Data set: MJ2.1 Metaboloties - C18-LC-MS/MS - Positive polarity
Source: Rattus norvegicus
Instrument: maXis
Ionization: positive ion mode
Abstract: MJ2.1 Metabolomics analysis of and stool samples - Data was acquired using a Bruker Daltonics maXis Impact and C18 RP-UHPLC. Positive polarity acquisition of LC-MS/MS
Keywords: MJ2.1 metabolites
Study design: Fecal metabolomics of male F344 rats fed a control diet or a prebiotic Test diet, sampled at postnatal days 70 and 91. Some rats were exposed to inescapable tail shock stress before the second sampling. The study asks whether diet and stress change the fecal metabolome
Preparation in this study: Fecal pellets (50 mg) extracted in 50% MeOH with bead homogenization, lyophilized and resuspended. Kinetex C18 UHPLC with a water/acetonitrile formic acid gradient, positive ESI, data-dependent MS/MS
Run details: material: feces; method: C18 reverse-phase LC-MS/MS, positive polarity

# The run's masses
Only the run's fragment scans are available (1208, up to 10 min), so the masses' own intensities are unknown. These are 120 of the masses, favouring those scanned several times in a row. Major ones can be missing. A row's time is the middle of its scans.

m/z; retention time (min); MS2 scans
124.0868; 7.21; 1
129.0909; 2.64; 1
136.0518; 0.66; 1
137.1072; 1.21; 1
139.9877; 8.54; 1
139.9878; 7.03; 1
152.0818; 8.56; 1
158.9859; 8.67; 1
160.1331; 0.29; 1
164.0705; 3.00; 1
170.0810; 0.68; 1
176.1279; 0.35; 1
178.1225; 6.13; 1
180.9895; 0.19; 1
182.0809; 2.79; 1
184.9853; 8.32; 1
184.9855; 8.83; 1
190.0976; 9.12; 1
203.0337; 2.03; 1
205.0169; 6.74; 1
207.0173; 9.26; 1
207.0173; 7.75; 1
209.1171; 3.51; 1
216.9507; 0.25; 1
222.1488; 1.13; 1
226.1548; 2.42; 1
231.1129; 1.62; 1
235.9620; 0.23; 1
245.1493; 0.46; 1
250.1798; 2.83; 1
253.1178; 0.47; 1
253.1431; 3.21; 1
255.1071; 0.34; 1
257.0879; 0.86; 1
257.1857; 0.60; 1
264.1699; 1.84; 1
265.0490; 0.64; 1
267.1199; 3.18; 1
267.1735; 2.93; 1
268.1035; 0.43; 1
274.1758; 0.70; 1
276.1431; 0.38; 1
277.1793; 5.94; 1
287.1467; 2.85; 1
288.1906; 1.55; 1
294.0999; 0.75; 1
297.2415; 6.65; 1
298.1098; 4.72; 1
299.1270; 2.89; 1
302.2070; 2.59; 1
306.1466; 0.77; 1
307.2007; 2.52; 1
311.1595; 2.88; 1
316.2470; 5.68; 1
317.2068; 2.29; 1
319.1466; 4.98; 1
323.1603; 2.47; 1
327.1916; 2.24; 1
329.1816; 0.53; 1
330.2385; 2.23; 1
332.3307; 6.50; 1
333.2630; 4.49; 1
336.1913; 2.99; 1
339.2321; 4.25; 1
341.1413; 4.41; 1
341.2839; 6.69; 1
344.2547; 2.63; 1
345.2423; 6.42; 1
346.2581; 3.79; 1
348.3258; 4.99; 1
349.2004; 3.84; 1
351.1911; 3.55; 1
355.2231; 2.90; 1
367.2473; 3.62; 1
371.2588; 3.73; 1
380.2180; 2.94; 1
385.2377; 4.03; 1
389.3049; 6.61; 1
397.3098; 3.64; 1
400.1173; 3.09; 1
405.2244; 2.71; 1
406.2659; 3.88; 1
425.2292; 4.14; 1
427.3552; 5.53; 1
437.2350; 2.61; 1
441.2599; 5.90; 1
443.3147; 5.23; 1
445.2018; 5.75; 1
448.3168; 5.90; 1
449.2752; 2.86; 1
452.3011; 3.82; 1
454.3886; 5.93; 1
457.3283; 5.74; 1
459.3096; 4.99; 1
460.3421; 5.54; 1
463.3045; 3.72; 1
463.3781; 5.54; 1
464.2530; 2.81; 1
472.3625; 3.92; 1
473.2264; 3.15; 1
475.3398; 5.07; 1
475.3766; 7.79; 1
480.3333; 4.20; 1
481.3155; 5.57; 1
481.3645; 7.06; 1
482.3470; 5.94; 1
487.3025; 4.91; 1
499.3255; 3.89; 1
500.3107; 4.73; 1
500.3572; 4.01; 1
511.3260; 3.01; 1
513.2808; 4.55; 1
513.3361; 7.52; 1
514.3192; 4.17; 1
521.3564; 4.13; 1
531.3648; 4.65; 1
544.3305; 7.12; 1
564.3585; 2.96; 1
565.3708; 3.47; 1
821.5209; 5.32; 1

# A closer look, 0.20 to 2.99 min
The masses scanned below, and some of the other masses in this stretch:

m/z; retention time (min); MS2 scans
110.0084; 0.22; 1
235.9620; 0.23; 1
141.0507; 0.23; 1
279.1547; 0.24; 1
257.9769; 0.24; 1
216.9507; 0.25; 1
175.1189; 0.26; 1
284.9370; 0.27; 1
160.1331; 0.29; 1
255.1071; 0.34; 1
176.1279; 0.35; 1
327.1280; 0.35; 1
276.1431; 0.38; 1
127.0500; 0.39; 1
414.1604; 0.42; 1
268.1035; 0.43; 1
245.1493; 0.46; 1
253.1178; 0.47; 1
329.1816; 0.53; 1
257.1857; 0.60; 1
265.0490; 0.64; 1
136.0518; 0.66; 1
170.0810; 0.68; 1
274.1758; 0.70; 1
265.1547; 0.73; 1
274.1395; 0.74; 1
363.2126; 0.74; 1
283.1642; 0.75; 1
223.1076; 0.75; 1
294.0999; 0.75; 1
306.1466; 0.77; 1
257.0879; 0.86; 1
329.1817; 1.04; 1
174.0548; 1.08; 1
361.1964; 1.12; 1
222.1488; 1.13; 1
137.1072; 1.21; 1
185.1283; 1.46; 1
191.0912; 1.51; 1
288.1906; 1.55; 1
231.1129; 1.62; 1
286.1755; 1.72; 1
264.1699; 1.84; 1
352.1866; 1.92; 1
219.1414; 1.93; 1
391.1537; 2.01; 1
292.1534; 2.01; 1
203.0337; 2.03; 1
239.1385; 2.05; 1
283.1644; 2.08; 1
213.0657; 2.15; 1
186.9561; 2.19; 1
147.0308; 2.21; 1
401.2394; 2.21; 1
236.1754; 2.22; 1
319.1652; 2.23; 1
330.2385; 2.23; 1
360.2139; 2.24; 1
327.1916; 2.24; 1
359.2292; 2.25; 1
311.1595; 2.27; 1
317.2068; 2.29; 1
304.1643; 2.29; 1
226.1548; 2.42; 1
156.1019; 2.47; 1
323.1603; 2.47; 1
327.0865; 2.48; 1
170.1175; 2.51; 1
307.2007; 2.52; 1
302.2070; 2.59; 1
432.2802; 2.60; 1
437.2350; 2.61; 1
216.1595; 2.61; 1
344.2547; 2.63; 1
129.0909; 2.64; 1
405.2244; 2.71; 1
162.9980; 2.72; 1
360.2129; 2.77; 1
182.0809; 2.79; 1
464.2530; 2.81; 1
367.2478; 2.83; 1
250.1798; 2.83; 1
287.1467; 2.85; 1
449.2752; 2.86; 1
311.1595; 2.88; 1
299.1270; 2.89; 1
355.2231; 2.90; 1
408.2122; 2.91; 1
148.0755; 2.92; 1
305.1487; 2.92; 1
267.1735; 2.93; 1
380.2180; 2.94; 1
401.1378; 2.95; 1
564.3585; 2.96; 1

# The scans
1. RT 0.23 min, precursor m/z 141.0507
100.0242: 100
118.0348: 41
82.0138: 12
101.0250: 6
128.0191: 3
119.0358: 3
Likely magnesium adduct ion: MgC4H9N2O2+. Confidence 0.76.

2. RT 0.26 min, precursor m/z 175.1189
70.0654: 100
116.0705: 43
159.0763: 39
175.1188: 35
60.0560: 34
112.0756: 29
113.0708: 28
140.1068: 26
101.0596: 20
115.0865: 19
Likely Arginine, NC(N)=NCCCC(N)C(=O)O (C6H14N4O2, [M+H]+). Confidence 0.87. Class: Carboxylic acids and derivatives.
Fragment ions: 70.0654 = C4H8N+ (C2H7N3O2 lost); 113.0708 = C5H9N2O+ (CH6N2O lost); 115.0865 = C5H11N2O+ (CH4N2O lost); 116.0705 = C5H10NO2+ (CH5N3 lost); 175.1188 = precursor
Structure candidates for C6H14N4O2 [M+H]+, most likely first: Arginine, NC(N)=NCCCC(N)C(=O)O (0.87); other (0.13)

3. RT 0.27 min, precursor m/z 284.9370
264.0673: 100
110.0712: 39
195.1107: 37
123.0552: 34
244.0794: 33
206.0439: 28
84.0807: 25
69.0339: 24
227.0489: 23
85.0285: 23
Low-mass fragments fit 84.0807 C5H10N+, 69.0339 C4H5O+.

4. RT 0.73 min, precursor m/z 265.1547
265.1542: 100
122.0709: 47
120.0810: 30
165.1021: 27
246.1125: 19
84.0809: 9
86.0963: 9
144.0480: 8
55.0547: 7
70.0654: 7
Tentative composition C14H21N2O3+. Confidence 0.76. Class: Carboxylic acids and derivatives.
Fragment ions: 55.0547 = C4H7+; 70.0654 = C4H8N+ (C10H13NO3 lost); 84.0809 = C5H10N+ (C9H11NO3 lost); 86.0963 = C5H12N+ (C9H9NO3 lost); 120.0810 = C8H10N+ (C6H11NO3 lost); 165.1021 = C9H13N2O+ (C5H8O2 lost); 265.1542 = precursor

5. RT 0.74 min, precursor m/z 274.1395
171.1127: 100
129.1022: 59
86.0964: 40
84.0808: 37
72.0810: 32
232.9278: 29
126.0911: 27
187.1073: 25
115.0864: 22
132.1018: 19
Ion C11H20N3O5+, likely [M+H]+ of C11H19N3O5; structure open. Confidence 0.78.
Fragment ions: 72.0810 = C4H10N+; 84.0808 = C5H10N+ (C6H10N2O5 lost); 86.0964 = C5H12N+ (C6H8N2O5 lost); 115.0864 = C5H11N2O+ (C6H9NO4 lost); 126.0911 = C7H12NO+ (C4H8N2O4 lost); 129.1022 = C6H13N2O+ (C5H7NO4 lost); 132.1018 = C6H14NO2+ (C5H6N2O3 lost); 171.1127 = C8H15N2O2+ (C3H5NO3 lost); 187.1073 = C8H15N2O3+ (C3H5NO2 lost)

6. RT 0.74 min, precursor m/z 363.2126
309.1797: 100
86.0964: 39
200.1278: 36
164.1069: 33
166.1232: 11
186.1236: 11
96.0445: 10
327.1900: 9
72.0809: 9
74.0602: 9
Ion C16H31N2O7+, likely [M+H]+ of C16H30N2O7; structure open. Confidence 0.76.
Fragment ions: 72.0809 = C4H10N+; 74.0602 = C3H8NO+; 86.0964 = C5H12N+; 96.0445 = C5H6NO+; 164.1069 = C10H14NO+; 166.1232 = C10H16NO+ (C6H15NO6 lost); 200.1278 = C10H18NO3+ (C6H13NO4 lost); 309.1797 = C16H25N2O4+ (3 H2O lost); 327.1900 = C16H27N2O5+ (2 H2O lost)

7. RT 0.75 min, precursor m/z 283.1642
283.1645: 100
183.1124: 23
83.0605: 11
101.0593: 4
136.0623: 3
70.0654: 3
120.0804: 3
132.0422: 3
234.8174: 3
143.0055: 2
Tentative composition C14H23N2O4+. Confidence 0.62.
Fragment ions: 70.0654 = C4H8N+; 83.0605 = C4H7N2+; 101.0593 = C5H9O2+ (C9H14N2O2 lost); 120.0804 = C8H10N+ (C6H13NO4 lost); 136.0623 = C7H8N2O+•; 183.1124 = C9H15N2O2+ (C5H8O2 lost); 283.1645 = precursor
Structure candidates for C14H23N2O4 [M]+, most likely first: Cc1n(CCCCC(=O)O)cc[n+]1CCCCC(=O)O (in silico) (0.16); other (0.84)

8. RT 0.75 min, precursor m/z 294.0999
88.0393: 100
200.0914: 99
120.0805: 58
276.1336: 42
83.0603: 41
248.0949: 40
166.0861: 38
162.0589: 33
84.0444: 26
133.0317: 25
Candidate ion formulas, none certain: C11H20NO6S+ 0.31. Neutral losses: CH2O2 to 248.0949, C5H8O4 to 162.0589. Low-mass fragments fit 120.0805 C8H10N+, 88.0393 C3H6NO2+, 84.0444 C4H6NO+, 83.0603 C4H7N2+.

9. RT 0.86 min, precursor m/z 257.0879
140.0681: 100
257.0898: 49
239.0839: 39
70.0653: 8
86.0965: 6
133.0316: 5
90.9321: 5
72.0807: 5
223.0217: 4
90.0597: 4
Low-mass fragments fit 86.0965 C5H12N+, 70.0653 C4H8N+.

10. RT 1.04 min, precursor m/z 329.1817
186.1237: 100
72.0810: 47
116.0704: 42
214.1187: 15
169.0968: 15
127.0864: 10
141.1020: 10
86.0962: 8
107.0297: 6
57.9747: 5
[M+H]+ of C14H24N4O5; a weak lead is Asn-Val-Pro, CC(C)C(NC(=O)C(N)CC(N)=O)C(=O)N1CCCC1C(=O)O or something close to it. Confidence 0.60. Class: Carboxylic acids and derivatives.
Fragment ions: 72.0810 = C4H10N+; 86.0962 = C5H12N+; 116.0704 = C5H10NO2+; 127.0864 = C6H11N2O+; 141.1020 = C7H13N2O+ (C7H12N2O4 lost); 169.0968 = C8H13N2O2+ (C6H12N2O3 lost); 186.1237 = C8H16N3O2+ (C6H9NO3 lost); 214.1187 = C9H16N3O3+ (C5H9NO2 lost)

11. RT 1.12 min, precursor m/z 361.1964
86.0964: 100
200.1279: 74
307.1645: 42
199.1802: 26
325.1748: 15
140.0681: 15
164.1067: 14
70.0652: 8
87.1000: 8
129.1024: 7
Ion C16H29N2O7+, likely [M+H]+ of C16H28N2O7; structure open. Confidence 0.85. Class: Carboxylic acids and derivatives.
Fragment ions: 70.0652 = C4H8N+; 86.0964 = C5H12N+; 129.1024 = C6H13N2O+; 164.1067 = C10H14NO+ (C6H15NO6 lost); 199.1802 = C11H23N2O+ (C5H6O6 lost); 200.1279 = C10H18NO3+ (C6H11NO4 lost); 307.1645 = C16H23N2O4+ (3 H2O lost); 325.1748 = C16H25N2O5+ (2 H2O lost)

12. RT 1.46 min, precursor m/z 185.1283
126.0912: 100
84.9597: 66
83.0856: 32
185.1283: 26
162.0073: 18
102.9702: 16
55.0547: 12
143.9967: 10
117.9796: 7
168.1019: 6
Tentative composition C9H17N2O2+. This spectrum alone may not be enough to confirm it. Confidence 0.64.
Fragment ions: 55.0547 = C4H7+ (C5H10N2O2 lost); 83.0856 = C6H11+ (C3H6N2O2 lost); 126.0912 = C7H12NO+ (C2H5NO lost); 168.1019 = C9H14NO2+ (NH3 lost); 185.1283 = precursor

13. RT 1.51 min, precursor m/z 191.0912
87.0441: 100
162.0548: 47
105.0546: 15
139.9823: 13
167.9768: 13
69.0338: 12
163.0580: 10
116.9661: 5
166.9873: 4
Tentative composition C8H15O5+. This spectrum alone may not be enough to confirm it. Confidence 0.84.
Fragment ions: 69.0338 = C4H5O+ (C4H10O4 lost); 87.0441 = C4H7O2+ (C4H8O3 lost); 105.0546 = C4H9O3+ (C4H6O2 lost)
Structure candidates for C8H14O5 [M+H]+, most likely first: CC(O)CC(=O)OC(C)CC(=O)O (0.19); other (0.81)

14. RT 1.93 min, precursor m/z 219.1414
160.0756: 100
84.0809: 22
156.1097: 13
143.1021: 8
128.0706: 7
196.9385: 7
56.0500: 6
Not annotated.

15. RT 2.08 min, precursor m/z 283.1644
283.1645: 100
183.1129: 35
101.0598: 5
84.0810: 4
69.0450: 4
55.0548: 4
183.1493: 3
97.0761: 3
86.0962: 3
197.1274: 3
Candidate ion formulas, none certain: C14H23N2O4+ 0.69. Top candidate: [M+H]+ of C14H22N2O4. Assuming C14H23N2O4+: assigned product ions: 197.1274 C10H17N2O2+, 183.1493 C10H19N2O+, 183.1129 C9H15N2O2+, 101.0598 C5H9O2+, 97.0761 C5H9N2+, 86.0962 C5H12N+, 84.0810 C5H10N+, 69.0450 C3H5N2+, 55.0548 C4H7+.

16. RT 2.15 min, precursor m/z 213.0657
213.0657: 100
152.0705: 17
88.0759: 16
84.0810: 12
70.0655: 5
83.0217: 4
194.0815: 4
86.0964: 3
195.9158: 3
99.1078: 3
Low-mass fragments fit 88.0759 C4H10NO+, 70.0655 C4H8N+.

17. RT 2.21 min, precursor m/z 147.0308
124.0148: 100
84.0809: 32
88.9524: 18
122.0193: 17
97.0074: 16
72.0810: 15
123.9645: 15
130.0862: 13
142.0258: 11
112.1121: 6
Unassigned.

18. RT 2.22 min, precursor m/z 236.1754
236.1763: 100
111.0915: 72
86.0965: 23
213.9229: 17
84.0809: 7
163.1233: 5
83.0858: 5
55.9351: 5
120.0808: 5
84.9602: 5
Tentative composition C13H22N3O+. Confidence 0.81.
Fragment ions: 83.0858 = C6H11+ (C7H11N3O lost); 84.0809 = C5H10N+ (C8H12N2O lost); 86.0965 = C5H12N+ (C8H10N2O lost); 111.0915 = C6H11N2+ (C7H11NO lost); 120.0808 = C8H10N+ (C5H12N2O lost); 163.1233 = C10H15N2+ (C3H7NO lost); 236.1763 = precursor

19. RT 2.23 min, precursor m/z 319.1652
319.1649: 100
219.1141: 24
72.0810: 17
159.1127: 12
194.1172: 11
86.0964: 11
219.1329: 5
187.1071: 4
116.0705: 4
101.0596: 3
Tentative composition C17H23N2O4+. This spectrum alone may not be enough to confirm it. Confidence 0.67.
Fragment ions: 72.0810 = C4H10N+; 86.0964 = C5H12N+; 101.0596 = C5H9O2+; 116.0705 = C5H10NO2+; 159.1127 = C7H15N2O2+ (C10H8O2 lost); 187.1071 = C8H15N2O3+ (C9H8O lost); 194.1172 = C11H16NO2+ (C6H7NO2 lost); 219.1329 = C9H19N2O4+ (C8H4 lost); 319.1649 = precursor

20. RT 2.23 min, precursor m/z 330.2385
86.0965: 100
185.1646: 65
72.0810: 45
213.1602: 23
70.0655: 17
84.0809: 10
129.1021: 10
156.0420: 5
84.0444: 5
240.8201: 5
Ion C16H32N3O4+, likely [M+H]+ of C16H31N3O4; structure open. Confidence 0.98.
Fragment ions: 70.0655 = C4H8N+; 72.0810 = C4H10N+; 84.0444 = C4H6NO+; 84.0809 = C5H10N+; 86.0965 = C5H12N+; 129.1021 = C6H13N2O+; 185.1646 = C10H21N2O+ (C6H11NO3 lost); 213.1602 = C11H21N2O2+ (C5H11NO2 lost)
Structure candidates for C16H31N3O4 [M+H]+, most likely first: Leu-Val-Val, CC(C)CC(N)C(=O)NC(C(=O)NC(C(=O)O)C(C)C)C(C)C (0.11); Ile-Val-Val, CCC(C)C(N)C(=O)NC(C(=O)NC(C(=O)O)C(C)C)C(C)C (0.05); Val-Ile-Val, CCC(C)C(NC(=O)C(N)C(C)C)C(=O)NC(C(=O)O)C(C)C (0.05); Val-Leu-Val, CC(C)CC(NC(=O)C(N)C(C)C)C(=O)NC(C(=O)O)C(C)C (0.03); other (0.76)

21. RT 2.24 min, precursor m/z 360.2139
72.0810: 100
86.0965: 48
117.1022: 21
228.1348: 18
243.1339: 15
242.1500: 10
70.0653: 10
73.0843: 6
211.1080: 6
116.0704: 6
[M+H]+ of C16H29N3O6; a weak lead is Glu-Val-Ile, CCC(C)C(NC(=O)C(NC(=O)C(N)CCC(=O)O)C(C)C)C(=O)O or something close to it. Confidence 0.51. Class: Carboxylic acids and derivatives.
Fragment ions: 70.0653 = C4H8N+; 72.0810 = C4H10N+; 86.0965 = C5H12N+; 116.0704 = C5H10NO2+; 117.1022 = C5H13N2O+; 211.1080 = C10H15N2O3+ (C6H15NO3 lost); 228.1348 = C10H18N3O3+ (C6H12O3 lost); 242.1500 = C11H20N3O3+ (C5H10O3 lost); 243.1339 = C11H19N2O4+ (C5H11NO2 lost)

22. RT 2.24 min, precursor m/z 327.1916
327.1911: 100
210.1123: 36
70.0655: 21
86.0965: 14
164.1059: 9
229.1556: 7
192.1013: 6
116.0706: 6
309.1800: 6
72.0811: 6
Ion C16H27N2O5+, likely [M+H]+ of C16H26N2O5; structure open. Confidence 0.72. Class: Carboxylic acids and derivatives.
Fragment ions: 70.0655 = C4H8N+; 72.0811 = C4H10N+; 86.0965 = C5H12N+; 116.0706 = C5H10NO2+; 192.1013 = C11H14NO2+ (C5H13NO3 lost); 210.1123 = C11H16NO3+ (C5H11NO2 lost); 309.1800 = C16H25N2O4+ (H2O lost); 327.1911 = precursor

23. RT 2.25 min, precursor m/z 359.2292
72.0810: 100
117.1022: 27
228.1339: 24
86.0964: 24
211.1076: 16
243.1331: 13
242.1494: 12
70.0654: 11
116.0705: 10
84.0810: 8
[M+H]+ of C16H30N4O5; a weak lead is Val-Gln-Ile, CCC(C)C(NC(=O)C(CCC(N)=O)NC(=O)C(N)C(C)C)C(=O)O or something close to it. Confidence 0.51. Class: Carboxylic acids and derivatives.
Fragment ions: 70.0654 = C4H8N+; 72.0810 = C4H10N+; 84.0810 = C5H10N+; 86.0964 = C5H12N+; 116.0705 = C5H10NO2+; 117.1022 = C5H13N2O+; 211.1076 = C10H15N2O3+ (C6H16N2O2 lost); 228.1339 = C10H18N3O3+ (C6H13NO2 lost); 242.1494 = C11H20N3O3+ (C5H11NO2 lost); 243.1331 = C11H19N2O4+ (C5H12N2O lost)
Structure candidates for C16H30N4O5 [M+H]+, most likely first: Val-Gln-Ile, CCC(C)C(NC(=O)C(CCC(N)=O)NC(=O)C(N)C(C)C)C(=O)O (0.16); Val-Gln-Leu, CC(C)CC(NC(=O)C(CCC(N)=O)NC(=O)C(N)C(C)C)C(=O)O (0.13); other (0.71)

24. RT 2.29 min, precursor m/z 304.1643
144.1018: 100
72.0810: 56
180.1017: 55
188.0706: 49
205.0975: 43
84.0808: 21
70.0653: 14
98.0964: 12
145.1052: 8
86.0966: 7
[M+H]+ of C16H21N3O3; a weak lead is Val-trp, CC(C)C(N)C(=O)NC(Cc1c[nH]c2ccccc12)C(=O)O or something close to it. Confidence 0.60.
Fragment ions: 70.0653 = C4H8N+; 72.0810 = C4H10N+; 84.0808 = C5H10N+; 86.0966 = C5H12N+; 98.0964 = C6H12N+; 144.1018 = C7H14NO2+ (C9H8N2O lost); 180.1017 = C10H14NO2+ (C6H8N2O lost); 188.0706 = C11H10NO2+ (C5H12N2O lost); 205.0975 = C11H13N2O2+ (C5H9NO lost)

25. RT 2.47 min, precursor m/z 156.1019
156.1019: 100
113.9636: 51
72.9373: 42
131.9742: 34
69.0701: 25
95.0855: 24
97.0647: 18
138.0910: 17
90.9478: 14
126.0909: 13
The ion is C8H14NO2+.

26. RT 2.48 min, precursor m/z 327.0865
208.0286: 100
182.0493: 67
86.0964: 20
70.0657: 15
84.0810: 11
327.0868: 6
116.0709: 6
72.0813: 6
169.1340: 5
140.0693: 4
Tentatively CSc1nc(NC(=O)NC(C(=O)O)C(C)O)c2[nH]cnc2n1 (C11H14N6O4S, [M+H]+). Confidence 0.56.
Fragment ions: 70.0657 = C4H8N+; 72.0813 = C4H10N+; 84.0810 = C5H10N+; 86.0964 = C5H12N+; 116.0709 = C5H10NO2+; 182.0493 = C6H8N5S+ (C5H7NO4 lost); 208.0286 = C7H6N5OS+ (C4H9NO3 lost); 327.0868 = precursor
Structure candidates for C11H14N6O4S [M+H]+, most likely first: CSc1nc(NC(=O)NC(C(=O)O)C(C)O)c2[nH]cnc2n1 (0.56); other (0.44)

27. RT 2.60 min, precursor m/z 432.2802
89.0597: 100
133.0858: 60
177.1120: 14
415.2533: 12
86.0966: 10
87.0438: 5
Likely Nonaethylene glycol, OCCOCCOCCOCCOCCOCCOCCOCCOCCO (C18H38O10, [M+NH4]+). Confidence 0.76. Class: Organooxygen compounds.
Fragment ions: 87.0438 = C4H7O2+; 89.0597 = C4H9O2+; 133.0858 = C6H13O3+; 177.1120 = C8H17O4+; 415.2533 = C18H39O10+ (NH3 lost)
Structure candidates for C18H38O10 [M+NH4]+, most likely first: Nonaethylene glycol, OCCOCCOCCOCCOCCOCCOCCOCCOCCO (0.76); other (0.24)

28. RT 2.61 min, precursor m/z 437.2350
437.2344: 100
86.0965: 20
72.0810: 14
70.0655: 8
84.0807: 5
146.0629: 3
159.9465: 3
Comes out with scan 27, and the two masses fit one molecule, C18H38O10, as [M+NH4]+ there and [M+Na]+ here. Without that clue: Low-mass fragments fit 86.0965 C5H12N+, 84.0807 C5H10N+, 72.0810 C4H10N+, 70.0655 C4H8N+.

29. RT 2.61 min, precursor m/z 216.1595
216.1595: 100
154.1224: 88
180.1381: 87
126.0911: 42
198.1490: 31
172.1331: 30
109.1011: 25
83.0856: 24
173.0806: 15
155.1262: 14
The ion is C11H22NO3+. A better scan would help confirm this. Confidence 0.94.
Fragment ions: 83.0856 = C6H11+ (C5H11NO3 lost); 109.1011 = C8H13+ (C3H9NO3 lost); 126.0911 = C7H12NO+ (C4H10O2 lost); 154.1224 = C9H16NO+ (C2H6O2 lost); 172.1331 = C9H18NO2+ (C2H4O lost); 180.1381 = C11H18NO+ (2 H2O lost); 198.1490 = C11H20NO2+ (H2O lost); 216.1595 = precursor

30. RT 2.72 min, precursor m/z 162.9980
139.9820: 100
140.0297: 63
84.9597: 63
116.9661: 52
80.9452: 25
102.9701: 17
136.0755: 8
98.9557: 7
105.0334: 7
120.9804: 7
Reads as inorganic or metal-containing ion. A better scan would help confirm this. Confidence 0.78.

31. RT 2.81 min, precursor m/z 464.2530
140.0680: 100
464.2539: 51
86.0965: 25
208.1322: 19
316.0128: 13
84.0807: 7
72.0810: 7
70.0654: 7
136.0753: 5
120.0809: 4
Ion C25H35N3NaO4+, likely [M+Na]+ of C25H35N3O4; structure open. Confidence 0.86. Class: Phenols. This ion alone may not settle the call.
Fragment ions: 70.0654 = C4H8N+; 72.0810 = C4H10N+; 84.0807 = C5H10N+; 86.0965 = C5H12N+; 120.0809 = C8H10N+; 136.0753 = C8H10NO+; 140.0680 = C5H11NNaO2+; 208.1322 = C12H18NO2+; 464.2539 = precursor

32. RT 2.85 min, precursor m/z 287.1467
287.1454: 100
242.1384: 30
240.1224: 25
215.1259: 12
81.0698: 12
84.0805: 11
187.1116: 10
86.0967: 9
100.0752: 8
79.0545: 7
Low-mass fragments fit 86.0967 C5H12N+, 84.0805 C5H10N+, 81.0698 C6H9+, 79.0545 C6H7+.

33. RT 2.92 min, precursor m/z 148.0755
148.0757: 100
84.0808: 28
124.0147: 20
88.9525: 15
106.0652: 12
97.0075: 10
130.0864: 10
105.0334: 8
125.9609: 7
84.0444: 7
Ion C9H10NO+, likely [M+H]+ of C9H9NO; structure open.

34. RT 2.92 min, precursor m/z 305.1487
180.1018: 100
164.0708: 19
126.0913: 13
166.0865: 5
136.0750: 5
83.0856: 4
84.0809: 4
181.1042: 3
Tentative composition C16H21N2O4+. Confidence 0.73.
Fragment ions: 126.0913 = C7H12NO+ (C9H9NO3 lost); 136.0750 = C8H10NO+ (C8H11NO3 lost); 164.0708 = C9H10NO2+ (C7H11NO2 lost); 166.0865 = C9H12NO2+ (C7H9NO2 lost); 180.1018 = C10H14NO2+ (C6H7NO2 lost)

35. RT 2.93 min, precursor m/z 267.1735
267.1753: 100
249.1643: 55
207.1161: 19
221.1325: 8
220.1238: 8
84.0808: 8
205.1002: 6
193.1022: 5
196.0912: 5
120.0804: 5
Neutral losses: H2O to 249.1643, C2H6O to 221.1325.

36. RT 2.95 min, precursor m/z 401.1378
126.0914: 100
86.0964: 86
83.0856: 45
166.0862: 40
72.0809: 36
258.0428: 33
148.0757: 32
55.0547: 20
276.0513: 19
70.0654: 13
Candidate ion formulas, none certain: C17H25N2O7S+ 0.09. Low-mass fragments fit 126.0914 C7H12NO+, 86.0964 C5H12N+, 83.0856 C6H11+, 72.0809 C4H10N+, 70.0654 C4H8N+, 55.0547 C4H7+.

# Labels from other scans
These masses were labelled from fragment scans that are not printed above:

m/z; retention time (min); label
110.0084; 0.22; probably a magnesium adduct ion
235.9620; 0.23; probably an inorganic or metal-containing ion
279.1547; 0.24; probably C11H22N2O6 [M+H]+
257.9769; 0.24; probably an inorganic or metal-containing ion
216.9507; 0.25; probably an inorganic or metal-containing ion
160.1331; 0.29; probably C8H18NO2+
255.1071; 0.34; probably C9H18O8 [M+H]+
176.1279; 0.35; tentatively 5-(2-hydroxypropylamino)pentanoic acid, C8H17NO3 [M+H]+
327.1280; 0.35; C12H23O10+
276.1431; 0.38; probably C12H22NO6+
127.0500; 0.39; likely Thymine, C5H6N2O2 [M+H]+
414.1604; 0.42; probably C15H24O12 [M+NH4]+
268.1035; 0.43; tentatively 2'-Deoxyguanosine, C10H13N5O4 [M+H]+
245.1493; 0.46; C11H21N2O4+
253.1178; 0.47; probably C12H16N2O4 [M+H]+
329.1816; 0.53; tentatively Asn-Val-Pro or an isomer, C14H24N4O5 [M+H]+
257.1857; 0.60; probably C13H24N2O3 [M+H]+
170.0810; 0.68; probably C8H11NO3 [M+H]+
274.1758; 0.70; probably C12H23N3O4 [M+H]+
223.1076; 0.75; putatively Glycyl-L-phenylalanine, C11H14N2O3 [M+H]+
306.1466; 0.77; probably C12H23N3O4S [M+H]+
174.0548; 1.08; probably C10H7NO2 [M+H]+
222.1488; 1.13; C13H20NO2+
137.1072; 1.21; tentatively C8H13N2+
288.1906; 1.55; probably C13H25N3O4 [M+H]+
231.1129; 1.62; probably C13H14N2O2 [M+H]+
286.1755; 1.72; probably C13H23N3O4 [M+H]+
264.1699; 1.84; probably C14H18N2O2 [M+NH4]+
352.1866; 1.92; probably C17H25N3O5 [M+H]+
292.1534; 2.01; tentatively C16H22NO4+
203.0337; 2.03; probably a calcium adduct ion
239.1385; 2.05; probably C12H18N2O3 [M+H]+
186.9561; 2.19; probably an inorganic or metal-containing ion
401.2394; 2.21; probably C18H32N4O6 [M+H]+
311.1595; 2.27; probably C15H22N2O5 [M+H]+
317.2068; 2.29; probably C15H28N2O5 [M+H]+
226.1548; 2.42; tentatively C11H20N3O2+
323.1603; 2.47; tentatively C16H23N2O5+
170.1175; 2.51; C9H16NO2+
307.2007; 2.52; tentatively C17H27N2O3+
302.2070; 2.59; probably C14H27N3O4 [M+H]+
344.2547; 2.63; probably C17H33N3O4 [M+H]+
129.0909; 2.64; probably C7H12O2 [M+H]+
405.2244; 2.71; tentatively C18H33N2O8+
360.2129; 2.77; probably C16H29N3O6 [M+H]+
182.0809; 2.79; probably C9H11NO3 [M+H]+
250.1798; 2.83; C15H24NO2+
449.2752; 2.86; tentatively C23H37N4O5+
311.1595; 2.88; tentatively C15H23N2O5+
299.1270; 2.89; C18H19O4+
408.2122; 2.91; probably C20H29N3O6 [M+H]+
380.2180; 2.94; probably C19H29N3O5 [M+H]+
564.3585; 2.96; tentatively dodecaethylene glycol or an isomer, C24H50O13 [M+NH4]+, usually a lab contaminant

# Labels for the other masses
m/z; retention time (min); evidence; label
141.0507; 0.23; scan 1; probably a magnesium adduct ion
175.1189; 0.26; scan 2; likely Arginine, C6H14N4O2 [M+H]+
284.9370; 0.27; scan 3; unassigned
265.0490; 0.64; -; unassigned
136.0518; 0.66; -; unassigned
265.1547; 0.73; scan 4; tentatively C14H21N2O3+
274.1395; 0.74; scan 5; probably C11H19N3O5 [M+H]+
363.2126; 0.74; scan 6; probably C16H30N2O7 [M+H]+
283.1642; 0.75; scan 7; tentatively C14H23N2O4+
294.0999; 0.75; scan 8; unassigned
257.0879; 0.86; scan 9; unassigned
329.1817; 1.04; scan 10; tentatively Asn-Val-Pro or an isomer, C14H24N4O5 [M+H]+
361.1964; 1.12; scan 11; probably C16H28N2O7 [M+H]+
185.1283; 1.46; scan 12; tentatively C9H17N2O2+
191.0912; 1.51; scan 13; tentatively C8H15O5+
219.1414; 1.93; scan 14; unassigned
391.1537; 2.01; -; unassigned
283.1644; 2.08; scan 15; unassigned
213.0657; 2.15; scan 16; unassigned
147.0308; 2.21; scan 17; unassigned
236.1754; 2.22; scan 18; tentatively C13H22N3O+
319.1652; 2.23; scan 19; tentatively C17H23N2O4+
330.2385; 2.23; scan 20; probably C16H31N3O4 [M+H]+
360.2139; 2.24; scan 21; tentatively Glu-Val-Ile or an isomer, C16H29N3O6 [M+H]+
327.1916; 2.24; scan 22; probably C16H26N2O5 [M+H]+
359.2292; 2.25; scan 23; tentatively Val-Gln-Ile or an isomer, C16H30N4O5 [M+H]+
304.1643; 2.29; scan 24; tentatively Val-trp or an isomer, C16H21N3O3 [M+H]+
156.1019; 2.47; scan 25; probably C8H14NO2+
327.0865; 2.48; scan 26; tentatively CSc1nc(NC(=O)NC(C(=O)O)C(C)O)c2[nH]cnc2n1, C11H14N6O4S [M+H]+
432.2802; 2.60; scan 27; likely Nonaethylene glycol, C18H38O10 [M+NH4]+, usually a lab contaminant
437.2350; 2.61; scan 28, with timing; probably [M+Na]+ of the molecule that gives 432.2802 (likely Nonaethylene glycol), usually a lab contaminant
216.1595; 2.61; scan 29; probably C11H22NO3+
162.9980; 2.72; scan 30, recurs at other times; probably an inorganic or metal-containing ion (perhaps background, or a peak's tail)
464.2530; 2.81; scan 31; probably C25H35N3O4 [M+Na]+
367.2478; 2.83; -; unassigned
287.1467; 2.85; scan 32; unassigned
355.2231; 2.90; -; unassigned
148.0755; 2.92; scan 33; probably C9H9NO [M+H]+
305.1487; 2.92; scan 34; tentatively C16H21N2O4+
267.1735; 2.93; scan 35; unassigned
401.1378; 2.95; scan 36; unassigned

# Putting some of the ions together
- At 2.60 min, 2 masses probably come from one molecule, likely Nonaethylene glycol (C18H38O10), usually a lab contaminant: 432.2802 [M+NH4]+ and 437.2350 [M+Na]+.